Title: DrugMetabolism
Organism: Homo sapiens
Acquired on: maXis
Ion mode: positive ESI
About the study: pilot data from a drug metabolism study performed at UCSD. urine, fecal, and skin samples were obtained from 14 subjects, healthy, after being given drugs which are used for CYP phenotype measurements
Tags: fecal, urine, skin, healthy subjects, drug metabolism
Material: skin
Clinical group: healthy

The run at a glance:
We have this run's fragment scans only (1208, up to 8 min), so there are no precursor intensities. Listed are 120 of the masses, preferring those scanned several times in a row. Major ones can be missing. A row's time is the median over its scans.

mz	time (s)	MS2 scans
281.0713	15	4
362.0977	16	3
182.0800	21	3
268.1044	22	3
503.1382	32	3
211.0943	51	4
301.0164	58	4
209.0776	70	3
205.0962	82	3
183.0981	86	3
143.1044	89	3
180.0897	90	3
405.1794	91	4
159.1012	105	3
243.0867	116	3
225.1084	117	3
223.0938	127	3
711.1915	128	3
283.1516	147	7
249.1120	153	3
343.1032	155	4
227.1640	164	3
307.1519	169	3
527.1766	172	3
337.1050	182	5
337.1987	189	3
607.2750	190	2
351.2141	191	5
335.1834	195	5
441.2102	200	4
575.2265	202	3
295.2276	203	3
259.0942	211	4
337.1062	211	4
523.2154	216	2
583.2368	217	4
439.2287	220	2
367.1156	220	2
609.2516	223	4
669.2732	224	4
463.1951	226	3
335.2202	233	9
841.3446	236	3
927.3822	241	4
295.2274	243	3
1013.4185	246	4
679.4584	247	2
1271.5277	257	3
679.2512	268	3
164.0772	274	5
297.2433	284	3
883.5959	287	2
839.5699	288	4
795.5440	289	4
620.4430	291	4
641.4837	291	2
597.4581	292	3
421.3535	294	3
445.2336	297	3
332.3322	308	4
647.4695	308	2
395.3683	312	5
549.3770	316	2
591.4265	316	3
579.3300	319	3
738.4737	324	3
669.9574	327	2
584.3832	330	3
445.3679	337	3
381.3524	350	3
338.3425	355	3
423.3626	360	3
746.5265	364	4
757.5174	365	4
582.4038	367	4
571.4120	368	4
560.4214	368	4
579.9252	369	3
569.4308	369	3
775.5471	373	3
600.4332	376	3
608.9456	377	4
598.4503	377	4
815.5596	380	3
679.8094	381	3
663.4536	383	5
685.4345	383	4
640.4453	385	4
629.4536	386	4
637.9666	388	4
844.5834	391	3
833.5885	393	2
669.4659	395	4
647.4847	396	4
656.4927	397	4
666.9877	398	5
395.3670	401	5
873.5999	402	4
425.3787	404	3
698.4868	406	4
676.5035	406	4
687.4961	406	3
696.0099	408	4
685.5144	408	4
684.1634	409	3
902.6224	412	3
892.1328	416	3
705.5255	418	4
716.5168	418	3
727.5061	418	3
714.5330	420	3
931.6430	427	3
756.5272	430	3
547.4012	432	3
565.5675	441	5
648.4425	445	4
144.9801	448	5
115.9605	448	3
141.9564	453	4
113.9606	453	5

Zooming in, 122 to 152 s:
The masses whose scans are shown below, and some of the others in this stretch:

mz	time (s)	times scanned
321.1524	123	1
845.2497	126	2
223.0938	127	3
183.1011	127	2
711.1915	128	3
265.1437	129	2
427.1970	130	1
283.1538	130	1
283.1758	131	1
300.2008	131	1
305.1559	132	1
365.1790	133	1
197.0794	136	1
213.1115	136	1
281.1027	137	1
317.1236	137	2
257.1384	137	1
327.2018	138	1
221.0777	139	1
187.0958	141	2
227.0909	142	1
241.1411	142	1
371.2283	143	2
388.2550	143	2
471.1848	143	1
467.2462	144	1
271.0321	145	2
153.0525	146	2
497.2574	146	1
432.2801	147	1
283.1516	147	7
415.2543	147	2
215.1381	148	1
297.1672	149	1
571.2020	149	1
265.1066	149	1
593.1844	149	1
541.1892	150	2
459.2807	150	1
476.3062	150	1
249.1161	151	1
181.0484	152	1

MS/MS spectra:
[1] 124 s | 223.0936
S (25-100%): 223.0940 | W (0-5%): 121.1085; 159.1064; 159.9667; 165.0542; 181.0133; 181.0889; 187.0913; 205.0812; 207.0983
Composition C10H16NaO4+; not identified further. This scan alone may not settle the call.

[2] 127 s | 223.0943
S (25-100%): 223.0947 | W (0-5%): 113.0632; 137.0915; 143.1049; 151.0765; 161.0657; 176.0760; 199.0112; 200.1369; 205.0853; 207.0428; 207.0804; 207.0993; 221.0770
Composition C10H16NaO4+; not identified further. This scan alone may not settle the call.

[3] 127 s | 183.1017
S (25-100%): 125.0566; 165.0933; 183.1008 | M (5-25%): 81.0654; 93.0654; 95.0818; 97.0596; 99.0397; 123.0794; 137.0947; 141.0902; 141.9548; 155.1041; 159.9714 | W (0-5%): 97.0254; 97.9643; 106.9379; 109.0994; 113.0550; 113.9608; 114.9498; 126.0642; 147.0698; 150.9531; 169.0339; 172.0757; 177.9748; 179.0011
Ion formula probably C10H15O3+.

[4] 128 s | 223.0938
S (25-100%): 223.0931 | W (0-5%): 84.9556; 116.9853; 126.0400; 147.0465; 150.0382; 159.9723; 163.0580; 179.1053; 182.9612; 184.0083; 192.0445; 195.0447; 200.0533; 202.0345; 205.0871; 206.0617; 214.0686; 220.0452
Ion formula probably C10H16NaO4+. This scan alone may not settle the call.

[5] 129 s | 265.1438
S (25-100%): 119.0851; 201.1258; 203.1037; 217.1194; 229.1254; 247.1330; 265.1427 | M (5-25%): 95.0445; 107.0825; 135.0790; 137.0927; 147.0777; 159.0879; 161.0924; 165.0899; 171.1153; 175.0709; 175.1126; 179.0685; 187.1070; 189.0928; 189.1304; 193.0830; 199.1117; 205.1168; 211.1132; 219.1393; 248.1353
C15H21O4+; most likely C15H20O4 as [M+H]+. No structure assigned. Confidence 0.75.
Peak formulas, by exact mass: 119.0851 = C9H11+; 135.0790 = C9H11O+; 165.0899 = C10H13O2+; 171.1153 = C13H15+ loss of C2H6O4; 175.1126 = C12H15O+ loss of C3H6O3; 179.0685 = C10H11O3+ loss of C5H10O; 193.0830 = C11H13O3+ loss of C4H8O; 199.1117 = C14H15O+; 201.1258 = C14H17O+ loss of CH2O2 + H2O; 203.1037 = C13H15O2+ loss of C2H6O2; 217.1194 = C14H17O2+ loss of CH4O2; 219.1393 = C14H19O2+ loss of CH2O2; 247.1330 = C15H19O3+ loss of H2O; 265.1427 = C15H21O4+ precursor
Ranked candidates for C15H20O4 [M+H]+: Coronopilin, C=C1C(=O)OC2C1CCC(C)C1(O)CCC(=O)C21C (14%); Michelenolide, C=C1C(=O)OC2C1CCC1(C)OC1CCC1(C)OC21 (9%); none of these (77%)

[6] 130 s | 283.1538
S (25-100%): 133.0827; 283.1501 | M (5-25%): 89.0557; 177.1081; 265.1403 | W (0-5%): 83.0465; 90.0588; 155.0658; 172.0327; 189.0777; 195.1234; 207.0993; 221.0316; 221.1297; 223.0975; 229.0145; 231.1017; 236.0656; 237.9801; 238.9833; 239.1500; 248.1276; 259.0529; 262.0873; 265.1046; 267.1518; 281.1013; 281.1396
Ion formula probably C15H23O5+. This scan alone may not settle the call.

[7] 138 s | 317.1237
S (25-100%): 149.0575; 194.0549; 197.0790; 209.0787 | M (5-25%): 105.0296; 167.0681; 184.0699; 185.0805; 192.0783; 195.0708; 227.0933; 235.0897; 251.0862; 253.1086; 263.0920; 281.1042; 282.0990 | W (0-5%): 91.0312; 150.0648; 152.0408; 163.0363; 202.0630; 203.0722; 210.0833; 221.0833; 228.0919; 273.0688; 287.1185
C14H21O8+; most likely C14H20O8 as [M+H]+. No structure assigned. Confidence 0.87.
Peak formulas, by exact mass: 149.0575 = C9H9O2+; 167.0681 = C9H11O3+; 185.0805 = C9H13O4+; 197.0790 = C10H13O4+; 209.0787 = C11H13O4+; 253.1086 = C13H17O5+ loss of CH2O2 + H2O; 263.0920 = C14H15O5+ loss of 3 H2O

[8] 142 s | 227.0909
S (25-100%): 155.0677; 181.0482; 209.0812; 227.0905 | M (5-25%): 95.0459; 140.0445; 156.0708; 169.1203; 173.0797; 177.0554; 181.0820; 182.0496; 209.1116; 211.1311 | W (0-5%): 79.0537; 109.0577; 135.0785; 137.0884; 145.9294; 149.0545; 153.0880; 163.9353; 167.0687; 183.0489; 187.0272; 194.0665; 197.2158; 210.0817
C11H15O5+; most likely C11H14O5 as [M+H]+. No structure assigned. Confidence 0.96.
Peak formulas, by exact mass: 135.0785 = C9H11O+ loss of C2H4O4; 167.0687 = C9H11O3+ loss of C2H4O2; 173.0797 = C8H13O4+ loss of C3H2O; 177.0554 = C10H9O3+; 181.0482 = C9H9O4+ loss of C2H6O; 209.0812 = C11H13O4+ loss of H2O; 227.0905 = C11H15O5+ precursor
Ranked candidates for C11H14O5 [M+H]+: COc1cc(C(=O)CCO)cc(OC)c1O (33%); 3-hydroxy-1-(2-hydroxy-4,5-dimethoxyphenyl)propan-1-one, COc1cc(O)c(C(=O)CCO)cc1OC (15%); 3-hydroxy-1-(3-hydroxy-4,5-dimethoxyphenyl)propan-1-one, COc1cc(C(=O)CCO)cc(O)c1OC (6%); 3-hydroxy-1-(2-hydroxy-4,6-dimethoxyphenyl)propan-1-one, COc1cc(O)c(C(=O)CCO)c(OC)c1 (3%); none of these (43%)

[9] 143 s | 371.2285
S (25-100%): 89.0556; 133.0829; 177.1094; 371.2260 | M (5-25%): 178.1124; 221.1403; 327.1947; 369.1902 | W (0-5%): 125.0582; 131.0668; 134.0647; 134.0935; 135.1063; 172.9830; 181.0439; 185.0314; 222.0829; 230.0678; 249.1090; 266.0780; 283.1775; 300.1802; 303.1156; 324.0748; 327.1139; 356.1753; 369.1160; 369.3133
Composition C16H35O9+; not identified further. This scan alone may not settle the call. Some main peaks are unassigned, so the spectrum may be mixed.

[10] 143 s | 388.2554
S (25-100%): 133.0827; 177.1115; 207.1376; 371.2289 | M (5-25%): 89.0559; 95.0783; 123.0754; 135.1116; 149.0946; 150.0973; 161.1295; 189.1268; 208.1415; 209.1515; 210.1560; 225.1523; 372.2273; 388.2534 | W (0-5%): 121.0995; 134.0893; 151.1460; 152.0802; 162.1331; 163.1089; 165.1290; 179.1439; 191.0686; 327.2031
Ion formula probably C16H38NO9+. This ion alone may not settle the call. Confidence 0.65.
Peak formulas, by exact mass: 121.0995 = C9H13+; 149.0946 = C10H13O+; 177.1115 = C8H17O4+; 179.1439 = C12H19O+; 189.1268 = C13H17O+; 207.1376 = C13H19O2+; 209.1515 = C13H21O2+; 371.2289 = C16H35O9+ loss of NH3; 388.2534 = C16H38NO9+ precursor

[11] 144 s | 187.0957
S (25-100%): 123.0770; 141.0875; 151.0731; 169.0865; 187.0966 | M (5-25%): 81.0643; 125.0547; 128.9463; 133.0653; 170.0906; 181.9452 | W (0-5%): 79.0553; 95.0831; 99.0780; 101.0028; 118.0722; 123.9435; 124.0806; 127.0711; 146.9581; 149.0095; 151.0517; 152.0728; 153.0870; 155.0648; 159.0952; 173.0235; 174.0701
Composition C9H15O4+; not identified further. This scan alone may not settle the call.

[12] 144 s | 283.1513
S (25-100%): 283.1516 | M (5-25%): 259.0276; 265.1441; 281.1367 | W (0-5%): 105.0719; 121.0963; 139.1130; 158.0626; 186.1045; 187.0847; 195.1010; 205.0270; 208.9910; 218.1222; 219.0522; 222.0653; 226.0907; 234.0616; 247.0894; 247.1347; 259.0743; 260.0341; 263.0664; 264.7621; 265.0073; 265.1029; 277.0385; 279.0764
Ion formula probably C15H23O5+. This scan alone may not settle the call.

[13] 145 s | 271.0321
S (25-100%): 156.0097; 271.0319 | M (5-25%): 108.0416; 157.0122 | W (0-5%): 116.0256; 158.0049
Level 2: sulfamethizole | C9H10N4O2S2 | [M+H]+ | Cc1nnc(NS(=O)(=O)c2ccc(N)cc2)s1.
Peak formulas, by exact mass: 156.0097 = C6H6NO2S+; 271.0319 = C9H11N4O2S2+ precursor

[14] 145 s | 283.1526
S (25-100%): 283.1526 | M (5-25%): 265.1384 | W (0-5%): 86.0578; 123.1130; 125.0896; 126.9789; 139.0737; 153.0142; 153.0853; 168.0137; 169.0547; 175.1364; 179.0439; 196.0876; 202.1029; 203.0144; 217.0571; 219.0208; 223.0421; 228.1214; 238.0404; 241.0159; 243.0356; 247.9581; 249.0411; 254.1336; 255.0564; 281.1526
Ion formula probably C15H23O5+. This scan alone may not settle the call.

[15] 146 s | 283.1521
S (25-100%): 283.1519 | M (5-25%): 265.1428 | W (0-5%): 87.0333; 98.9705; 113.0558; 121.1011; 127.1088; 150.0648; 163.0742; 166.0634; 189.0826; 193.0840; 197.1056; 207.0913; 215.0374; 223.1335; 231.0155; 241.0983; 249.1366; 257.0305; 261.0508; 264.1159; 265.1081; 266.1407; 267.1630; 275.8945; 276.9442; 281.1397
Ion formula probably C15H23O5+. This scan alone may not settle the call. Confidence 0.84.
Peak formulas, by exact mass: 121.1011 = C9H13+; 163.0742 = C10H11O2+; 193.0840 = C11H13O3+ loss of C4H10O2; 223.1335 = C13H19O3+ loss of C2H4O2; 265.1428 = C15H21O4+ loss of H2O; 283.1519 = C15H23O5+ precursor
Ranked candidates for C15H22O5 [M+H]+: artemisinin, CC1CCC2C(C)C(=O)OC3OC4(C)CCC1C32OO4 (11%); 11-O-debenzoyltashironin, CC1CCC2(O)C13CC(=O)C1(C)C(O)(OCC21C)C3O (5%); C=C1C(O)OC2OC3(C)CCC4C(C)CCC1C24OO3 (4%); none of these (80%)

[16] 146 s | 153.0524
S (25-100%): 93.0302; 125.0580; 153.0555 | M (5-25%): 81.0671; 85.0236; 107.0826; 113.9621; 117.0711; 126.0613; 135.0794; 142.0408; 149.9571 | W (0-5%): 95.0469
Neutral losses: CO to 125.0580, C2H4O2 to 93.0302.

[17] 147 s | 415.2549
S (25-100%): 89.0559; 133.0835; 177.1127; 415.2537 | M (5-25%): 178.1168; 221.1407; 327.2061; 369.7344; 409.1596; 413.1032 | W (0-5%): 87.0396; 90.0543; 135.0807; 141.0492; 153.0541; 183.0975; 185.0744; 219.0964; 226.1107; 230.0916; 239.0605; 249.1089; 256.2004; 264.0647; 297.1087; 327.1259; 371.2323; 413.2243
Likely Nonaethylene glycol, OCCOCCOCCOCCOCCOCCOCCOCCOCCO (C18H38O10, [M+H]+). Some main peaks are unassigned, so the spectrum may be mixed.

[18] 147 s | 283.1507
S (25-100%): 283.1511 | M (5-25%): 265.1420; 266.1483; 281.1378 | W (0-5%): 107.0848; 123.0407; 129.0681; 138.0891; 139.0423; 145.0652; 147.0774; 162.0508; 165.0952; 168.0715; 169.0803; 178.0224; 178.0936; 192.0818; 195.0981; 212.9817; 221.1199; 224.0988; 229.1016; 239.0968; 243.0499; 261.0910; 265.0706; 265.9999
Ion formula probably C15H23O5+. This scan alone may not settle the call.

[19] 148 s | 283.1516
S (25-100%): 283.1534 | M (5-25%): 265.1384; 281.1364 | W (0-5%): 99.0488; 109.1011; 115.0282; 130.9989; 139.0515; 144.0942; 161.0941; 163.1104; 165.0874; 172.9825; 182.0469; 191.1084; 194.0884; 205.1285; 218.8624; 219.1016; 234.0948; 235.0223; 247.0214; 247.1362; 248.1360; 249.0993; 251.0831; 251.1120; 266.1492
Ion formula probably C15H23O5+. This scan alone may not settle the call.

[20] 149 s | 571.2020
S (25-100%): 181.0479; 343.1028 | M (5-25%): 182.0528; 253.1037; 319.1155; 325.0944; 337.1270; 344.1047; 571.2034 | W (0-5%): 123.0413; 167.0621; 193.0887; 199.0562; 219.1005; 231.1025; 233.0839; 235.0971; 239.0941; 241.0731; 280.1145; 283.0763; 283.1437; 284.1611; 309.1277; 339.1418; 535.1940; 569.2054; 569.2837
C26H35O14+; most likely C26H34O14 as [M+H]+. No structure assigned. Confidence 0.93.
Peak formulas, by exact mass: 181.0479 = C9H9O4+; 253.1037 = C13H17O5+; 319.1155 = C17H19O6+; 337.1270 = C17H21O7+; 343.1028 = C15H19O9+; 571.2034 = C26H35O14+ precursor

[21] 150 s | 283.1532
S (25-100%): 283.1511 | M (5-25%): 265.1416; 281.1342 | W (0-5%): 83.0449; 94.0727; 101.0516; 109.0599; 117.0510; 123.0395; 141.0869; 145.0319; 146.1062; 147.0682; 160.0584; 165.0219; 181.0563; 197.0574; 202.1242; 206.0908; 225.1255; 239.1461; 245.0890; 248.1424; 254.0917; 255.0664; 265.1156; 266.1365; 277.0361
Ion formula probably C15H23O5+. This scan alone may not settle the call.

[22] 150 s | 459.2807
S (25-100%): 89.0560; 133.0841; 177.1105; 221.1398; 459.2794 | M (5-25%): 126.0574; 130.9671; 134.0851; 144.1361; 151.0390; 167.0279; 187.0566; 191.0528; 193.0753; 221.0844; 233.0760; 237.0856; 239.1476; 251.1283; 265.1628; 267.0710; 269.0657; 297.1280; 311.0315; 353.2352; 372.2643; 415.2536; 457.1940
Likely decaethylene glycol, OCCOCCOCCOCCOCCOCCOCCOCCOCCOCCO (C20H42O11, [M+H]+). Confidence 0.82.
Peak formulas, by exact mass: 133.0841 = C6H13O3+; 151.0390 = C8H7O3+; 177.1105 = C8H17O4+; 191.0528 = C7H11O6+; 239.1476 = C10H23O6+; 251.1283 = C14H19O4+; 265.1628 = C12H25O6+; 415.2536 = C18H39O10+ loss of C2H4O; 459.2794 = C20H43O11+ precursor
Ranked candidates for C20H42O11 [M+H]+: decaethylene glycol, OCCOCCOCCOCCOCCOCCOCCOCCOCCOCCO (82%); none of these (18%)

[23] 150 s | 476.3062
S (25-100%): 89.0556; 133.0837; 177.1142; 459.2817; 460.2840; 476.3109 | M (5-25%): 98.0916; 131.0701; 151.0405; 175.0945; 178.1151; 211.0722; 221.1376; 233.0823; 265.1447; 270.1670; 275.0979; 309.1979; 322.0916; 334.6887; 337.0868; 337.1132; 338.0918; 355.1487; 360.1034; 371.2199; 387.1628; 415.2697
Appears at about the same time as scan 22, and the two masses fit one molecule, C20H42O11, as [M+H]+ there and [M+NH4]+ here. So this ion is probably C20H46NO11+.
Peak formulas, by exact mass: 131.0701 = C6H11O3+; 133.0837 = C6H13O3+; 175.0945 = C8H15O4+; 211.0722 = C14H11O2+; 221.1376 = C10H21O5+; 275.0979 = C8H19O10+; 459.2817 = C20H43O11+ loss of NH3

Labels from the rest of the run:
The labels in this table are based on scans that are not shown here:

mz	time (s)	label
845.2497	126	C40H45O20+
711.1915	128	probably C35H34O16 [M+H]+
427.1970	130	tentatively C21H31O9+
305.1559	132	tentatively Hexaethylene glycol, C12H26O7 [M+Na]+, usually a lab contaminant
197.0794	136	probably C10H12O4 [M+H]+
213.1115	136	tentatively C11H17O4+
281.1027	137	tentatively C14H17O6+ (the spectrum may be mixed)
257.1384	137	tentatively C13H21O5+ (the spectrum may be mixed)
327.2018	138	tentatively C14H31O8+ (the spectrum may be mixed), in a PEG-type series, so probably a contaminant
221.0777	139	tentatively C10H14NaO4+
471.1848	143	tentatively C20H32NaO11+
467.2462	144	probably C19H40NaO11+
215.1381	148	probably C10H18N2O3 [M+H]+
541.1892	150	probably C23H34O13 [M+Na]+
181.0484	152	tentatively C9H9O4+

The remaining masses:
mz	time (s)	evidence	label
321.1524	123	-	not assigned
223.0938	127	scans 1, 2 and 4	probably C10H16NaO4+
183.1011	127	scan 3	tentatively C10H15O3+
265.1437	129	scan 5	probably C15H20O4 [M+H]+
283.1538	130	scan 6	tentatively C15H23O5+
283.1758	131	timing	probably [M+H]+ of the molecule that gives 305.1559 (tentatively Hexaethylene glycol), usually a lab contaminant
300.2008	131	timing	probably [M+NH4]+ of the molecule that gives 305.1559 (tentatively Hexaethylene glycol), usually a lab contaminant
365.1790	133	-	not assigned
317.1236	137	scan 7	probably C14H20O8 [M+H]+
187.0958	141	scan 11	probably C9H15O4+
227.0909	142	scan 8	probably C11H14O5 [M+H]+
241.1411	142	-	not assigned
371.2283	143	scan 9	probably C16H35O9+ (the spectrum may be mixed), in a PEG-type series, so probably a contaminant
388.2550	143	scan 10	tentatively C16H38NO9+
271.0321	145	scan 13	putatively sulfamethizole, C9H10N4O2S2 [M+H]+, often an added standard
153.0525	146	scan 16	not assigned
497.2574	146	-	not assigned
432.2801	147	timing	probably [M+NH4]+ of the molecule that gives 415.2543 (likely Nonaethylene glycol), usually a lab contaminant
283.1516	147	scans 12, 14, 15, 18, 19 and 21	tentatively C15H23O5+
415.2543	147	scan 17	likely Nonaethylene glycol, C18H38O10 [M+H]+ (the spectrum may be mixed), usually a lab contaminant
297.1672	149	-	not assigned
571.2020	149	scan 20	probably C26H34O14 [M+H]+
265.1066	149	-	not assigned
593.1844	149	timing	probably [M+Na]+ of the molecule that gives 571.2020 (C26H34O14)
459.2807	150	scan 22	likely decaethylene glycol, C20H42O11 [M+H]+, usually a lab contaminant
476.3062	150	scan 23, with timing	probably [M+NH4]+ of the molecule that gives 459.2807 (likely decaethylene glycol), usually a lab contaminant
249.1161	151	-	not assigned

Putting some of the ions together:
- At 132 s, 3 masses probably come from one molecule, tentatively Hexaethylene glycol (C12H26O7), usually a lab contaminant: 305.1559 [M+Na]+, 283.1758 [M+H]+ and 300.2008 [M+NH4]+.
- At 147 s, 2 masses probably come from one molecule, likely Nonaethylene glycol (C18H38O10), usually a lab contaminant: 415.2543 [M+H]+ and 432.2801 [M+NH4]+.
- At 149 s, 2 masses probably come from one molecule, C26H34O14: 571.2020 [M+H]+ and 593.1844 [M+Na]+.
- At 150 s, 2 masses probably come from one molecule, likely decaethylene glycol (C20H42O11), usually a lab contaminant: 459.2807 [M+H]+ and 476.3062 [M+NH4]+.